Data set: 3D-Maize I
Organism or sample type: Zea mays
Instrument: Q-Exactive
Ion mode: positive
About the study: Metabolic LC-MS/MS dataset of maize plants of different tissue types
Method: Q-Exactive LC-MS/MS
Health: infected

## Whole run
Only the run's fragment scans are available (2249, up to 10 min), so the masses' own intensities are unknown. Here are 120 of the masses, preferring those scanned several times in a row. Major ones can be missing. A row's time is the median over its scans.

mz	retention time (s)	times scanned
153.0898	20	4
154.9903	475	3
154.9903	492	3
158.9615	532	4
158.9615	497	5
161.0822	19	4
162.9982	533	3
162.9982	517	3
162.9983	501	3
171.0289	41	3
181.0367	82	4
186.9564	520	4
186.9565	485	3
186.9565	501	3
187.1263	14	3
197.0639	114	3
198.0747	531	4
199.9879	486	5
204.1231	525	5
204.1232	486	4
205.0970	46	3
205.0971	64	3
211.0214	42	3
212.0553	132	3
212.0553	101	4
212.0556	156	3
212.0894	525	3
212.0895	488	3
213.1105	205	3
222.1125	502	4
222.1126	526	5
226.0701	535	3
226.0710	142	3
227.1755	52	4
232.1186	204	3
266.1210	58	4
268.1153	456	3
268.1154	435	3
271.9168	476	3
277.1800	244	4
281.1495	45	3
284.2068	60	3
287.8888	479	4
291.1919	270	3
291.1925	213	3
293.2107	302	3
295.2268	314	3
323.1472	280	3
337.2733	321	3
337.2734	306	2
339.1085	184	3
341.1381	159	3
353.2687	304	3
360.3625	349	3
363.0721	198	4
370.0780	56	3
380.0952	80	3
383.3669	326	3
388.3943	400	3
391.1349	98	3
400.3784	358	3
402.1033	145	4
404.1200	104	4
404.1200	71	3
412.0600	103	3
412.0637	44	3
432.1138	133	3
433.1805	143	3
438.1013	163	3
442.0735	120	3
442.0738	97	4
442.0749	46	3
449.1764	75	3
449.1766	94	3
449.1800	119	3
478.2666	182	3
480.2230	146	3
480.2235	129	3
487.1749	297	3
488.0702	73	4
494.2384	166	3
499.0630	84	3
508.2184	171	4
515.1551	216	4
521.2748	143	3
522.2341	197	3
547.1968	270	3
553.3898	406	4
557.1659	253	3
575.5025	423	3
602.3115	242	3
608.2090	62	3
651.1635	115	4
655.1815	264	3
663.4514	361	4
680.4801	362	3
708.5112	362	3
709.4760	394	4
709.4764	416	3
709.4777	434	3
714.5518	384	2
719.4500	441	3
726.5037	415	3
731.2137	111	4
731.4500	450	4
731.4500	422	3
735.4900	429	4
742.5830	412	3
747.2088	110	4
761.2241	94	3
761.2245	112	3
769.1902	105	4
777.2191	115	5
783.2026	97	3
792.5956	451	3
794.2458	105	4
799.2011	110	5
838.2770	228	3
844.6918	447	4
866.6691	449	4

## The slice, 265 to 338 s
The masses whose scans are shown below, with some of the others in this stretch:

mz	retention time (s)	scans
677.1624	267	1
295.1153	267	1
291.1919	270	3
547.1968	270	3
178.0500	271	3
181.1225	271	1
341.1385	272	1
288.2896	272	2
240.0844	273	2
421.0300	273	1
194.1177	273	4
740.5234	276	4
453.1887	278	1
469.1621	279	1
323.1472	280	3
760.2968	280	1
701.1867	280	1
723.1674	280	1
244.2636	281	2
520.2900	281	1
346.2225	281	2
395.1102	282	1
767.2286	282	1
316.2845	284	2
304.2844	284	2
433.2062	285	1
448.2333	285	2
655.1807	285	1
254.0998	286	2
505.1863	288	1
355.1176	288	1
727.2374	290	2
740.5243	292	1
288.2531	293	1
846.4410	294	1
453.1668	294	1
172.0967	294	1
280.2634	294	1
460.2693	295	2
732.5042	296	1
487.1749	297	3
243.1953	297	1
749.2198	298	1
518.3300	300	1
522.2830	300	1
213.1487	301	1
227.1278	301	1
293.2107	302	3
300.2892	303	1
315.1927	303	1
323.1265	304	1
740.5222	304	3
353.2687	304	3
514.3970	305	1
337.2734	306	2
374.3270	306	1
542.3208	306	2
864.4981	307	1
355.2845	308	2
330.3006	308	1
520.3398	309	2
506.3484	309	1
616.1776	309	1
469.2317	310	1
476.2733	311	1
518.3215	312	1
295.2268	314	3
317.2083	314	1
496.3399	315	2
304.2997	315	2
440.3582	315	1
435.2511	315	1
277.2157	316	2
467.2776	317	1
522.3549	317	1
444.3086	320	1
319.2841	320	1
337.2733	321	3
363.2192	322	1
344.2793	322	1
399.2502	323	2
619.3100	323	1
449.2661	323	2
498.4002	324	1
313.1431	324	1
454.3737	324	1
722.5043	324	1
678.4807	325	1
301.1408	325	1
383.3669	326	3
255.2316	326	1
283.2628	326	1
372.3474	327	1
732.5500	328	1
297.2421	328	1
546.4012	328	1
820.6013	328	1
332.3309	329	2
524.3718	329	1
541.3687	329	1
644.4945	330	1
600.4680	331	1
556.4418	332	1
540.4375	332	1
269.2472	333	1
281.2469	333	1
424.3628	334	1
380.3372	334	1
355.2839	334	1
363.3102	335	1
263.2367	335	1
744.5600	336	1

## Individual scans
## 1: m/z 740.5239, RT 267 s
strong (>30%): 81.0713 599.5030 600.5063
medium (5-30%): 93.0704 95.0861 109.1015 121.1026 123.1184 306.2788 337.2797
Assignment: Composition C41H75NO8P+; not identified further. (p = 1.00). Class: Glycerophospholipids.
Peak formulas, by exact mass: 599.5030 C39H67O4+; 306.2788 C20H36NO+; 109.1015 C8H13+; 95.0861 C7H11+; 93.0704 C7H9+

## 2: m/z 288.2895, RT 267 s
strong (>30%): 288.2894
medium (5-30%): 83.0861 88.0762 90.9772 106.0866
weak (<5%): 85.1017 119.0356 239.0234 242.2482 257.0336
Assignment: Composition C17H38NO2+; not identified further. (p = 0.97).
Peak formulas, by exact mass: 288.2894 C17H38NO2+ (precursor); 242.2482 C15H32NO+ (C2H6O lost); 85.1017 C6H13+; 83.0861 C6H11+

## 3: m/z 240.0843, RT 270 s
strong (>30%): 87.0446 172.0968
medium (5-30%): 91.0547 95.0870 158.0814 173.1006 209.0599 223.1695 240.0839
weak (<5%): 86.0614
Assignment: Ion C9H15NNaO5+, likely [M+Na]+ of C9H15NO5; structure open. (p = 0.92). Class: Carboxylic acids and derivatives. Another ion of the same compound would help confirm this.
Peak formulas, by exact mass: 240.0839 C9H15NNaO5+ (precursor); 172.0968 C8H14NO3+ (CHNaO2 lost); 158.0814 C7H12NO3+ (C2H3NaO2 lost); 91.0547 C7H7+; 87.0446 C4H7O2+

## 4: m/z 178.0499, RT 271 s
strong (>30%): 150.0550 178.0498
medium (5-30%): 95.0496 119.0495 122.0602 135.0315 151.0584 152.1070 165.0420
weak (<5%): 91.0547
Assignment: Composition C9H8NO3+; not identified further. (p = 1.00).
Peak formulas, by exact mass: 178.0498 C9H8NO3+ (precursor); 150.0550 C8H8NO2+ (CO lost); 135.0315 C7H5NO2+•; 122.0602 C7H8NO+ (C2O2 lost); 119.0495 C8H7O+ (CHNO2 lost); 95.0496 C6H7O+ (C3HNO2 lost); 91.0547 C7H7+ (C2HNO3 lost)

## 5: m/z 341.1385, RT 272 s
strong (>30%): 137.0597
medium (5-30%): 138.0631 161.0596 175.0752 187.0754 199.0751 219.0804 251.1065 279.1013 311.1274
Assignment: Composition C20H21O5+; not identified further. (p = 1.00).
Peak formulas, by exact mass: 311.1274 C19H19O4+ (CH2O lost); 279.1013 C18H15O3+ (C2H6O2 lost); 251.1065 C17H15O2+ (C3H6O3 lost); 219.0804 C16H11O+; 199.0751 C13H11O2+; 187.0754 C12H11O2+; 175.0752 C11H11O2+; 161.0596 C10H9O2+; 137.0597 C8H9O2+

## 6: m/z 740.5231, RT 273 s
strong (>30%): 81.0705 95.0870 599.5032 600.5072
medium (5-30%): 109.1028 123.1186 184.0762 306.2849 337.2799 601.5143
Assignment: Composition C41H75NO8P+; not identified further. (p = 1.00).
Peak formulas, by exact mass: 599.5032 C39H67O4+; 184.0762 C12H10NO+; 81.0705 C6H9+

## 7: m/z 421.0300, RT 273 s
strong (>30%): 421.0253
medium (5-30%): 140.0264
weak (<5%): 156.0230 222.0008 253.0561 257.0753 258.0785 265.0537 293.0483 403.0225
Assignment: No confident formula. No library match.

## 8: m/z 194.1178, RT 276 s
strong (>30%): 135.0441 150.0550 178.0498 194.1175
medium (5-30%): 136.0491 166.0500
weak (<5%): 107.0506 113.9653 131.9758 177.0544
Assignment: Composition C11H16NO2+; not identified further. (p = 0.98).
Peak formulas, by exact mass: 194.1175 C11H16NO2+ (precursor); 150.0550 C8H8NO2+ (C3H8 lost); 135.0441 C8H7O2+ (C3H9N lost)

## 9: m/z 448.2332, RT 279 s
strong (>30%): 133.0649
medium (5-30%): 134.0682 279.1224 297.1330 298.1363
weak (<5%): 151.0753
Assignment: Ion C24H34NO7+, likely [M+NH4]+ of C24H30O7; structure open. (p = 0.91).
Peak formulas, by exact mass: 297.1330 C15H21O6+; 279.1224 C15H19O5+; 151.0753 C9H11O2+; 133.0649 C9H9O+

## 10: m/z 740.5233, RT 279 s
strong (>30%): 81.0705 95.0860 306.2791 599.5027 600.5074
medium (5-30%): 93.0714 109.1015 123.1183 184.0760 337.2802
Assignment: Composition C41H75NO8P+; not identified further. (p = 0.97). Class: Glycerophospholipids.
Peak formulas, by exact mass: 599.5027 C39H67O4+; 306.2791 C20H36NO+; 184.0760 C12H10NO+; 109.1015 C8H13+; 95.0860 C7H11+; 81.0705 C6H9+

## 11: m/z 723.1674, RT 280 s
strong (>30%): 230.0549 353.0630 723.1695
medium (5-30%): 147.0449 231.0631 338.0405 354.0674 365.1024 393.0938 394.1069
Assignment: Tentative composition C37H32NaO14+. Another ion of the same compound would help confirm this. (p = 0.68).
Peak formulas, by exact mass: 723.1695 C37H32NaO14+ (precursor); 394.1069 C22H18O7+•; 353.0630 C17H14NaO7+; 338.0405 C16H11NaO7+•; 231.0631 C11H12NaO4+; 230.0549 C11H11NaO4+•; 147.0449 C9H7O2+

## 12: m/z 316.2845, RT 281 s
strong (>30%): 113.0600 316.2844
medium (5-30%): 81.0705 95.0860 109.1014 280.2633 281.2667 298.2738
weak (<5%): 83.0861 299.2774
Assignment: Composition C18H38NO3+; not identified further. (p = 1.00).
Peak formulas, by exact mass: 316.2844 C18H38NO3+ (precursor); 298.2738 C18H36NO2+ (H2O lost); 280.2633 C18H34NO+ (2 H2O lost); 113.0600 C6H9O2+; 109.1014 C8H13+; 95.0860 C7H11+; 83.0861 C6H11+; 81.0705 C6H9+

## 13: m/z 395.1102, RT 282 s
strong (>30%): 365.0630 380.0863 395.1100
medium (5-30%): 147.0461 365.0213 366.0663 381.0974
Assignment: Tentatively Tangeritin, COc1ccc(-c2cc(=O)c3c(OC)c(OC)c(OC)c(OC)c3o2)cc1 (C20H20O7, [M+Na]+). (p = 0.67). Class: Flavonoids.
Candidates for C20H20O7 [M+Na]+, with the chance of each: Tangeritin, COc1ccc(-c2cc(=O)c3c(OC)c(OC)c(OC)c(OC)c3o2)cc1 0.67; 5,6,7,8-tetramethoxy-2-(2-methoxyphenyl)chromen-4-one, COc1ccccc1-c1cc(=O)c2c(OC)c(OC)c(OC)c(OC)c2o1 0.05; Sinensetin, COc1ccc(-c2cc(=O)c3c(OC)c(OC)c(OC)cc3o2)cc1OC 0.04; something else 0.24
Peak formulas, by exact mass: 395.1100 C20H20NaO7+ (precursor); 381.0974 C19H18NaO7+ (CH2 lost); 380.0863 C19H17NaO7+•; 365.0630 C18H14NaO7+ (C2H6 lost)

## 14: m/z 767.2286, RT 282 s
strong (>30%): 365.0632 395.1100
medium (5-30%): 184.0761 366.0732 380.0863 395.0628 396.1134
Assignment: Elutes with scan 13, and the two masses fit one molecule, C20H20O7, as [M+Na]+ there and [2M+Na]+ here. The ion is then C40H40NaO14+.
Peak formulas, by exact mass: 395.1100 C20H20NaO7+; 395.0628 C17H15O11+; 380.0863 C19H17NaO7+•; 365.0632 C18H14NaO7+

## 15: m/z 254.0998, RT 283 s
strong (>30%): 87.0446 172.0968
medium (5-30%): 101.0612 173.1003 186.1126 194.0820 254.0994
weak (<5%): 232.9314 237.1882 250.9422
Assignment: Ion C10H17NNaO5+, likely [M+Na]+ of C10H17NO5; structure open. (p = 0.91). Class: Carboxylic acids and derivatives. Another ion of the same compound would help confirm this.
Peak formulas, by exact mass: 254.0994 C10H17NNaO5+ (precursor); 194.0820 C10H12NO3+; 186.1126 C9H16NO3+ (CHNaO2 lost); 172.0968 C8H14NO3+ (C2H3NaO2 lost); 87.0446 C4H7O2+

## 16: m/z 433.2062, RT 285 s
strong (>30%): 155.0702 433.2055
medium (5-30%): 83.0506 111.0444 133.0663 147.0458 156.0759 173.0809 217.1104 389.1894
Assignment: Composition C20H33O10+; not identified further. Another ion of the same compound would help confirm this. (p = 0.93).
Peak formulas, by exact mass: 433.2055 C20H33O10+ (precursor); 173.0809 C8H13O4+; 155.0702 C8H11O3+; 111.0444 C6H7O2+

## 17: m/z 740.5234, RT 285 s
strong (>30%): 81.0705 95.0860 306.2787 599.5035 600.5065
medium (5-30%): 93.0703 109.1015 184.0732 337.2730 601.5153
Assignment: Composition C41H75NO8P+; not identified further. (p = 1.00). Class: Glycerophospholipids.
Peak formulas, by exact mass: 599.5035 C39H67O4+; 184.0732 C5H15NO4P+; 109.1015 C8H13+; 95.0860 C7H11+; 93.0703 C7H9+; 81.0705 C6H9+

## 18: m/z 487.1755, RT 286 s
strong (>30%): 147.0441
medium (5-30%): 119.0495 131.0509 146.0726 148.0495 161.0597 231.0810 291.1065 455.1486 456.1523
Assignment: Composition C29H27O7+; not identified further. (p = 0.94).
Peak formulas, by exact mass: 455.1486 C28H23O6+ (CH4O lost); 231.0810 C17H11O+; 161.0597 C10H9O2+; 147.0441 C9H7O2+; 146.0726 C10H10O+•; 119.0495 C8H7O+

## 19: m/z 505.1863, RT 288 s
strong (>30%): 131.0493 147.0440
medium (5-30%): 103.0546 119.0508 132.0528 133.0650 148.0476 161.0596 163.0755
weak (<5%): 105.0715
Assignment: Tentative composition C29H29O8+. Another ion of the same compound would help confirm this. (p = 0.77).
Peak formulas, by exact mass: 163.0755 C10H11O2+; 161.0596 C10H9O2+; 147.0440 C9H7O2+; 133.0650 C9H9O+; 131.0493 C9H7O+; 103.0546 C8H7+

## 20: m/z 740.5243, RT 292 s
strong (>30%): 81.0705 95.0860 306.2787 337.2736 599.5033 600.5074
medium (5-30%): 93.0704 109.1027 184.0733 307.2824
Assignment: Composition C41H75NO8P+; not identified further. (p = 0.92). Class: Glycerophospholipids.
Peak formulas, by exact mass: 599.5033 C39H67O4+; 337.2736 C21H37O3+; 184.0733 C5H15NO4P+; 95.0860 C7H11+; 93.0704 C7H9+; 81.0705 C6H9+

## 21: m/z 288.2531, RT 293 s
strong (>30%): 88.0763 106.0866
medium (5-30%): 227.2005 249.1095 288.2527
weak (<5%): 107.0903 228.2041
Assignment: [M+H]+ of C16H33NO3: Lauryl diethanolamide, CCCCCCCCCCCC(=O)N(CCO)CCO, or an isomer much like it. (p = 0.98). Class: Fatty Acyls.
Candidates for C16H33NO3 [M+H]+, with the chance of each: Lauryl diethanolamide, CCCCCCCCCCCC(=O)N(CCO)CCO 0.16; something else 0.84
Peak formulas, by exact mass: 288.2527 C16H34NO3+ (precursor); 227.2005 C14H27O2+ (C2H7NO lost); 106.0866 C4H12NO2+; 88.0763 C4H10NO+

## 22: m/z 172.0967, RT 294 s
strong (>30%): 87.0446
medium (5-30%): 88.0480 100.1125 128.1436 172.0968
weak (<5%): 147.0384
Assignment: Composition C8H14NO3+; not identified further. (p = 0.99).
Peak formulas, by exact mass: 172.0968 C8H14NO3+ (precursor); 100.1125 C6H14N+ (C2O3 lost); 87.0446 C4H7O2+ (C4H7NO lost)

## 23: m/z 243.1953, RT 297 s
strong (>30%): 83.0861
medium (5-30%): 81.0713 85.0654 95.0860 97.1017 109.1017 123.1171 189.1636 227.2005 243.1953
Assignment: Level 3: related to the [M+H-H2O]+ ion of Brassylic acid, O=C(O)CCCCCCCCCCCC(=O)O, with +CH4 (+16.0313 Da). Ion formula C14H27O3+. The formula is firmer than the structure.
Peak formulas, by exact mass: 243.1953 C14H27O3+ (precursor); 189.1636 C14H21+ (3 H2O lost); 123.1171 C9H15+; 109.1017 C8H13+; 97.1017 C7H13+; 95.0860 C7H11+; 85.0654 C5H9O+; 83.0861 C6H11+

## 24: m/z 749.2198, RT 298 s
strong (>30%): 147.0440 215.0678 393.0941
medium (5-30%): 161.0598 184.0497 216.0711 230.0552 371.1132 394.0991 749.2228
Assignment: Ion C40H38NaO13+, likely [M+Na]+ of C40H38O13; structure open. (p = 0.81).
Peak formulas, by exact mass: 749.2228 C40H38NaO13+ (precursor); 371.1132 C20H19O7+; 230.0552 C11H11NaO4+•; 215.0678 C11H12NaO3+; 184.0497 C10H9NaO2+•; 161.0598 C10H9O2+; 147.0440 C9H7O2+

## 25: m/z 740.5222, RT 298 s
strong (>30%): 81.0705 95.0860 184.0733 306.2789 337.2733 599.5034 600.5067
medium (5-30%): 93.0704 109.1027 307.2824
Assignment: Composition C41H75NO8P+; not identified further. (p = 0.99). Class: Glycerophospholipids.
Peak formulas, by exact mass: 599.5034 C39H67O4+; 306.2789 C20H36NO+; 184.0733 C5H15NO4P+; 95.0860 C7H11+; 93.0704 C7H9+; 81.0705 C6H9+

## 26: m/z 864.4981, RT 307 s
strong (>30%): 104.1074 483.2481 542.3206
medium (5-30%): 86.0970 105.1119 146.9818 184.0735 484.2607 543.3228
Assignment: Small ions: 104.1074 C5H14NO+, 86.0970 C5H12N+. No confident formula. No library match.

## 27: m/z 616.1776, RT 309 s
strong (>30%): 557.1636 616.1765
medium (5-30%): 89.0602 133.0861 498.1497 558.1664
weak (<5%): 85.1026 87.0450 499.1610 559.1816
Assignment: Small ions: 89.0602 C4H9O2+, 87.0450 C4H7O2+. No confident formula. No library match.

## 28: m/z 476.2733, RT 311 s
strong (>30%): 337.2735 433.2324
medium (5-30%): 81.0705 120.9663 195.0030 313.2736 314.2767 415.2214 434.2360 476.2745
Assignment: A weak lead: LPE 16:0, C21H44NO7P, [M+Na]+. (p = 0.59).
Peak formulas, by exact mass: 476.2745 C21H44NNaO7P+ (precursor); 433.2324 C19H39NaO7P+ (C2H5N lost); 337.2735 C19H38NaO3+; 313.2736 C19H37O3+; 195.0030 C3H9NaO6P+; 81.0705 C6H9+

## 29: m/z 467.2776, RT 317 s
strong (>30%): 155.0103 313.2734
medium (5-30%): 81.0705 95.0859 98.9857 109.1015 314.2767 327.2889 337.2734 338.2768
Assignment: Tentative composition C22H44O8P+. (p = 0.86). Class: Glycerophospholipids.
Peak formulas, by exact mass: 337.2734 C21H37O3+; 313.2734 C19H37O3+; 155.0103 C3H8O5P+; 109.1015 C8H13+; 95.0859 C7H11+; 81.0705 C6H9+

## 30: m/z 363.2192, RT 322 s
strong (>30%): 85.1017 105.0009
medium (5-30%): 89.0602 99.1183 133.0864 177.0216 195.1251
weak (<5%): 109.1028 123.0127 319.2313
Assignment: Ion C18H35O5S+, likely [M+H]+ of C18H34O5S; structure open. (p = 0.94). Class: Carboxylic acids and derivatives.
Candidates for C18H34O5S [M+H]+, with the chance of each: CCCCCCCCCCCCOC(=O)CCS(=O)CCC(=O)O (in silico) 0.12; something else 0.88
Peak formulas, by exact mass: 319.2313 C17H35O3S+ (CO2 lost); 177.0216 C6H9O4S+; 105.0009 C3H5O2S+; 85.1017 C6H13+

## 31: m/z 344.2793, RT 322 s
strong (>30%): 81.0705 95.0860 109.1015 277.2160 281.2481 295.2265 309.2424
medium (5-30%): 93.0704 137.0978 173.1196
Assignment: Composition C19H38NO4+; not identified further. (p = 1.00). Class: Fatty Acyls.
Peak formulas, by exact mass: 309.2424 C19H33O3+ (H2O + NH3 lost); 295.2265 C18H31O3+; 281.2481 C18H33O2+ (CH5NO2 lost); 277.2160 C18H29O2+; 173.1196 C12H15N+•; 109.1015 C8H13+; 95.0860 C7H11+; 93.0704 C7H9+; 81.0705 C6H9+

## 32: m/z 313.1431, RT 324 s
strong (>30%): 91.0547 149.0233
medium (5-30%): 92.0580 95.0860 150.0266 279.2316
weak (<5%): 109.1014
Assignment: [M+H]+ of C19H20O4: Benzyl butyl phthalate, CCCCOC(=O)c1ccccc1C(=O)OCc1ccccc1, or an isomer much like it. (p = 0.90). Class: Benzene and substituted derivatives.
Peak formulas, by exact mass: 149.0233 C8H5O3+; 109.1014 C8H13+; 95.0860 C7H11+; 91.0547 C7H7+

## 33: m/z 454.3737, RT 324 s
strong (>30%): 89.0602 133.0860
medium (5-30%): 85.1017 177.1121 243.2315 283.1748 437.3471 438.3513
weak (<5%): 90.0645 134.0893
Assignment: Ion C23H52NO7+, likely [M+NH4]+ of C23H48O7; structure open. (p = 0.93). Class: Organooxygen compounds.
Candidates for C23H48O7 [M+NH4]+, with the chance of each: CCCCCCCCCCCOCCOCCOCCOCCOCCOCCO 0.13; CCCCCCCCCC(C)OCCOCCOCCOCCOCCOCCO (in silico) 0.11; CCCCCCC(CCCC)OCCOCCOCCOCCOCCOCCO 0.03; CCCCCCCCC(CC)OCCOCCOCCOCCOCCOCCO (in silico) 0.03; something else 0.70
Peak formulas, by exact mass: 437.3471 C23H49O7+ (NH3 lost); 283.1748 C12H27O7+; 177.1121 C8H17O4+; 133.0860 C6H13O3+; 89.0602 C4H9O2+; 85.1017 C6H13+

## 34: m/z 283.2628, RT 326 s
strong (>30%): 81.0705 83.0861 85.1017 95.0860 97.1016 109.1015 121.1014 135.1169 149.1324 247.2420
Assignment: Composition C18H35O2+; not identified further. May be an in-source fragment. (p = 1.00).
Peak formulas, by exact mass: 247.2420 C18H31+ (2 H2O lost); 149.1324 C11H17+; 135.1169 C10H15+; 121.1014 C9H13+; 109.1015 C8H13+; 97.1016 C7H13+; 95.0860 C7H11+; 85.1017 C6H13+; 83.0861 C6H11+; 81.0705 C6H9+

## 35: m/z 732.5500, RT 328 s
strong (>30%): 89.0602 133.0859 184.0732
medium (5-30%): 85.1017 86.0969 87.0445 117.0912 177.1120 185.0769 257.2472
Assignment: PC 32:1, C40H78NO8P, [M+H]+; phosphatidylcholine by its class-specific fragments. Sum composition; the individual chains are not resolved.
Peak formulas, by exact mass: 257.2472 C16H33O2+; 184.0732 C5H15NO4P+; 117.0912 C6H13O2+; 87.0445 C4H7O2+; 86.0969 C5H12N+; 85.1017 C6H13+

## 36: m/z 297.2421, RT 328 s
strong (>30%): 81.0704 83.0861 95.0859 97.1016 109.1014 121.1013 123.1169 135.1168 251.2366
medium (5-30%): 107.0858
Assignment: Level 3: related to the [M+H-2H2O]+ ion of bempedoic acid, CC(C)(CCCCCC(O)CCCCCC(C)(C)C(=O)O)C(=O)O, with -C (-12.0000 Da). Ion formula C18H33O3+. The link is tentative.
Peak formulas, by exact mass: 135.1168 C10H15+; 123.1169 C9H15+; 121.1013 C9H13+; 109.1014 C8H13+; 107.0858 C8H11+; 97.1016 C7H13+; 95.0859 C7H11+; 83.0861 C6H11+; 81.0704 C6H9+

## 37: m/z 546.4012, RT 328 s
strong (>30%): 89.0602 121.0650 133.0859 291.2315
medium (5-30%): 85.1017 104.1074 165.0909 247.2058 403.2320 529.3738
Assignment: Composition C29H56NO8+; not identified further. (p = 1.00). Class: Benzene and substituted derivatives.
Peak formulas, by exact mass: 529.3738 C29H53O8+ (NH3 lost); 291.2315 C19H31O2+; 247.2058 C17H27O+; 165.0909 C10H13O2+; 121.0650 C8H9O+; 85.1017 C6H13+

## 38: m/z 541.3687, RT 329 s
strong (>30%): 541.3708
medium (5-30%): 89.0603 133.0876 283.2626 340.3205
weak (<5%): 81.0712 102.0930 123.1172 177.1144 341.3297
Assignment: Tentative composition C28H54NaO8+. Another ion of the same compound would help confirm this.

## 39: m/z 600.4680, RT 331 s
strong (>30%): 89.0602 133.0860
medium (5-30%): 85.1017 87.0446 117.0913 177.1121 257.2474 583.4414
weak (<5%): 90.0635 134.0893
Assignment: Ion C30H66NO10+, likely [M+NH4]+ of C30H62O10; structure open. (p = 0.96).
Candidates for C30H62O10 [M+NH4]+, with the chance of each: CCCCCCCCCCOCC(C)OCC(C)OCCOCCOCCOCCOCCOCCOCCO 0.51; Polidocanol, CCCCCCCCCCCCOCCOCCOCCOCCOCCOCCOCCOCCOCCO 0.03; something else 0.46
Peak formulas, by exact mass: 583.4414 C30H63O10+ (NH3 lost); 257.2474 C16H33O2+; 177.1121 C8H17O4+; 133.0860 C6H13O3+; 117.0913 C6H13O2+; 89.0602 C4H9O2+; 87.0446 C4H7O2+; 85.1017 C6H13+

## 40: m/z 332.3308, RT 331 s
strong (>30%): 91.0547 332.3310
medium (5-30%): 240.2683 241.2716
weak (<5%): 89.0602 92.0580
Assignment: [M]+ of C23H42N: Benzyl-dimethyl-tetradecylammonium, CCCCCCCCCCCCCC[N+](C)(C)Cc1ccccc1, or an isomer much like it. (p = 0.94). Class: Benzene and substituted derivatives.
Peak formulas, by exact mass: 332.3310 C23H42N+ (precursor); 240.2683 C16H34N+ (C7H8 lost); 91.0547 C7H7+

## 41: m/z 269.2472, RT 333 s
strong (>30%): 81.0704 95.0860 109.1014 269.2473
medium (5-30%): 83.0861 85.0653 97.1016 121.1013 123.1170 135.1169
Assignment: Ion C17H33O2+, likely [M+H]+ of C17H32O2; structure open. (p = 0.82).
Peak formulas, by exact mass: 269.2473 C17H33O2+ (precursor); 135.1169 C10H15+; 123.1170 C9H15+; 121.1013 C9H13+; 109.1014 C8H13+; 97.1016 C7H13+; 95.0860 C7H11+; 85.0653 C5H9O+; 83.0861 C6H11+; 81.0704 C6H9+

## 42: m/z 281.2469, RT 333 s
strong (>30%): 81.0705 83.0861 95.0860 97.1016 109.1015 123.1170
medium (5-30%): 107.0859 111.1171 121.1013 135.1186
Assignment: Composition C18H33O2+; not identified further. (p = 1.00). Class: Fatty Acyls.
Peak formulas, by exact mass: 123.1170 C9H15+; 121.1013 C9H13+; 111.1171 C8H15+; 109.1015 C8H13+; 107.0859 C8H11+; 97.1016 C7H13+; 95.0860 C7H11+; 83.0861 C6H11+; 81.0705 C6H9+

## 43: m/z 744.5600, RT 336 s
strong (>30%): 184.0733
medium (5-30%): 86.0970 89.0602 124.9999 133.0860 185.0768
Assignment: Small ions: 89.0602 C4H9O2+, 86.0970 C5H12N+. No confident formula. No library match.

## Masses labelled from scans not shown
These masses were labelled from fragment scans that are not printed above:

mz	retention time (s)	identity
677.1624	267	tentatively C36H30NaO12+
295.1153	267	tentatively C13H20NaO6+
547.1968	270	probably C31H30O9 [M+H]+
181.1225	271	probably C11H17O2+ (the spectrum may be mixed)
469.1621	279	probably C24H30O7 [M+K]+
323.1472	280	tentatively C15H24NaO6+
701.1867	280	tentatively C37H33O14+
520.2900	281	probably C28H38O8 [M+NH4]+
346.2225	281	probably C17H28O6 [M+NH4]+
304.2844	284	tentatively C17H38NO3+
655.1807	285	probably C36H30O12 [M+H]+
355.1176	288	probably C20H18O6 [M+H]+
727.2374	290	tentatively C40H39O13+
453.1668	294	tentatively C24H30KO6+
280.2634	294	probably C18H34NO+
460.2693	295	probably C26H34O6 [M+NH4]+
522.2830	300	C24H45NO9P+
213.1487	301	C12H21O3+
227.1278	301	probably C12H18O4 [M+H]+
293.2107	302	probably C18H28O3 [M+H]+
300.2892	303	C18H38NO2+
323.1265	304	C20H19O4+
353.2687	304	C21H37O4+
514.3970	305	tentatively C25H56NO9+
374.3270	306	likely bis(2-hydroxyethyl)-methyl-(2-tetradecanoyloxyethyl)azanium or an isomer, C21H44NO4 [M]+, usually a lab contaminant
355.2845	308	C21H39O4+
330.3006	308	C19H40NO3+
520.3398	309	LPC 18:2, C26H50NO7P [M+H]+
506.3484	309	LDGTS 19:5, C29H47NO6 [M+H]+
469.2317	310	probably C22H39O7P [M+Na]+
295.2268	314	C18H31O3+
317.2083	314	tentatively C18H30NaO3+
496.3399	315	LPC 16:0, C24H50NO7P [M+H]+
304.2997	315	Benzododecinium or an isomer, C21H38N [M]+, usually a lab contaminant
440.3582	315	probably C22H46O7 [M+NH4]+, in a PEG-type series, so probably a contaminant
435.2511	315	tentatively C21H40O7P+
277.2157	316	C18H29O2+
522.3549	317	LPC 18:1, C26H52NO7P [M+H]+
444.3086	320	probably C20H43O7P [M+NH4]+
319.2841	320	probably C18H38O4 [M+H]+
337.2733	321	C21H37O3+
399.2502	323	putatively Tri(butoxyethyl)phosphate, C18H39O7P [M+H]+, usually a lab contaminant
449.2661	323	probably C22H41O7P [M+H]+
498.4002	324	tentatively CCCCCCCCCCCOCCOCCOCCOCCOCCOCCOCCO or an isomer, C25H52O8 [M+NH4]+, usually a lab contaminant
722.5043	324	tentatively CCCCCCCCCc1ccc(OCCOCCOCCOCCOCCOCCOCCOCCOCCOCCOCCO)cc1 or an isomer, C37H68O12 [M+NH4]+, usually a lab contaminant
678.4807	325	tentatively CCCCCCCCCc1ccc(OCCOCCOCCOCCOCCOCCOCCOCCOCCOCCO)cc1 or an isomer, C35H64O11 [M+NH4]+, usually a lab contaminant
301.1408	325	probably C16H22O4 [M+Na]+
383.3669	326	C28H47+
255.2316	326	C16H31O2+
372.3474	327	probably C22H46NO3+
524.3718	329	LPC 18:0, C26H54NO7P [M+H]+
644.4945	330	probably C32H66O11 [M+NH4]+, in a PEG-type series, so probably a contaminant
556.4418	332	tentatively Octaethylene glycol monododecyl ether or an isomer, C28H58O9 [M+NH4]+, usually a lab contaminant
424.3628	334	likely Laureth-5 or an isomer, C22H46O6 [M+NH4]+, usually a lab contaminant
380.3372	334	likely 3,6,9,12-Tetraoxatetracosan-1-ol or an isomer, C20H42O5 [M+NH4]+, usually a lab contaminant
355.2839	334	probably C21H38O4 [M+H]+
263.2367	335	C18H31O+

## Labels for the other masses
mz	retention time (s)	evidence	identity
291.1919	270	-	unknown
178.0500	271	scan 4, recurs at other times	C9H8NO3+ (perhaps background, or a peak's tail)
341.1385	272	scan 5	C20H21O5+
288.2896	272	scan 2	C17H38NO2+
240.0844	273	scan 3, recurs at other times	probably C9H15NO5 [M+Na]+ (perhaps background, or a peak's tail)
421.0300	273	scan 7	unknown
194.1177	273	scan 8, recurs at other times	C11H16NO2+ (perhaps background, or a peak's tail)
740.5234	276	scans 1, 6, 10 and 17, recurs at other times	C41H75NO8P+ (perhaps background, or a peak's tail)
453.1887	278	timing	probably [M+Na]+ of the molecule that gives 469.1621 (C24H30O7)
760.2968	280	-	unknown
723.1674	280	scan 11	tentatively C37H32NaO14+
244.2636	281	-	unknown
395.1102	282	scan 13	tentatively Tangeritin, C20H20O7 [M+Na]+
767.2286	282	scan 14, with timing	probably [2M+Na]+ of the molecule that gives 395.1102 (tentatively Tangeritin)
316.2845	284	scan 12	C18H38NO3+
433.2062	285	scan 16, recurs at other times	probably C20H33O10+ (perhaps background, or a peak's tail)
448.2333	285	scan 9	probably C24H30O7 [M+NH4]+
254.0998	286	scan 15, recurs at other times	probably C10H17NO5 [M+Na]+ (perhaps background, or a peak's tail)
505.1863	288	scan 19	tentatively C29H29O8+
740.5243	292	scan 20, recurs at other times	C41H75NO8P+ (perhaps background, or a peak's tail)
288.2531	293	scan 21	Lauryl diethanolamide or an isomer, C16H33NO3 [M+H]+, usually a lab contaminant
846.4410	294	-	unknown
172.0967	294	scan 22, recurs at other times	C8H14NO3+ (perhaps background, or a peak's tail)
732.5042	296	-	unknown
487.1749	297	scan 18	C29H27O7+
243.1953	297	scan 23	C14H27O3+
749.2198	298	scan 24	probably C40H38O13 [M+Na]+
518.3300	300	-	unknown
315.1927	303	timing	probably [M+Na]+ of the molecule that gives 293.2107 (C18H28O3)
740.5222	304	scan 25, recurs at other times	C41H75NO8P+ (perhaps background, or a peak's tail)
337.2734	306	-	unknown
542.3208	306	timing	probably [M+Na]+ of the molecule that gives 520.3398 (LPC 18:2)
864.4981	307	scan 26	unknown
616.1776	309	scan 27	unknown
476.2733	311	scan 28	tentatively LPE 16:0, C21H44NO7P [M+Na]+
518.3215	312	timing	probably [M+Na]+ of the molecule that gives 496.3399 (LPC 16:0)
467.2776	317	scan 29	tentatively C22H44O8P+
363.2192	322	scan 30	probably C18H34O5S [M+H]+
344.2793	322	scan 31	C19H38NO4+
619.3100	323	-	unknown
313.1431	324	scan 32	Benzyl butyl phthalate or an isomer, C19H20O4 [M+H]+, usually a lab contaminant
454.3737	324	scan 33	probably C23H48O7 [M+NH4]+, in a PEG-type series, so probably a contaminant
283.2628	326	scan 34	C18H35O2+
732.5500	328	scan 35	PC 32:1, C40H78NO8P [M+H]+
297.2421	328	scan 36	C18H33O3+
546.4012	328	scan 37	C29H56NO8+
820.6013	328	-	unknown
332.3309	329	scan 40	Benzyl-dimethyl-tetradecylammonium or an isomer, C23H42N [M]+, usually a lab contaminant
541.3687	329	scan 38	tentatively C28H54NaO8+
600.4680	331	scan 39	probably C30H62O10 [M+NH4]+, in a PEG-type series, so probably a contaminant
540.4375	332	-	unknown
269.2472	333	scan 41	probably C17H32O2 [M+H]+
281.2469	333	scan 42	C18H33O2+
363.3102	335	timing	probably [M+H]+ of the molecule that gives 380.3372 (likely 3,6,9,12-Tetraoxatetracosan-1-ol or an isomer), usually a lab contaminant
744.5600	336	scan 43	unknown

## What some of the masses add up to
- At 279 s, 2 masses probably come from one molecule, C24H30O7: 469.1621 [M+K]+ and 453.1887 [M+Na]+.
- At 282 s, 2 masses probably come from one molecule, tentatively Tangeritin (C20H20O7): 395.1102 [M+Na]+ and 767.2286 [2M+Na]+.
- At 302 s, 2 masses probably come from one molecule, C18H28O3: 293.2107 [M+H]+ and 315.1927 [M+Na]+.
- At 309 s, 2 masses probably come from one molecule, LPC 18:2 (C26H50NO7P): 520.3398 [M+H]+ and 542.3208 [M+Na]+.
- At 315 s, 2 masses probably come from one molecule, LPC 16:0 (C24H50NO7P): 496.3399 [M+H]+ and 518.3215 [M+Na]+.
- At 334 s, 2 masses probably come from one molecule, likely 3,6,9,12-Tetraoxatetracosan-1-ol or an isomer (C20H42O5), usually a lab contaminant: 380.3372 [M+NH4]+ and 363.3102 [M+H]+.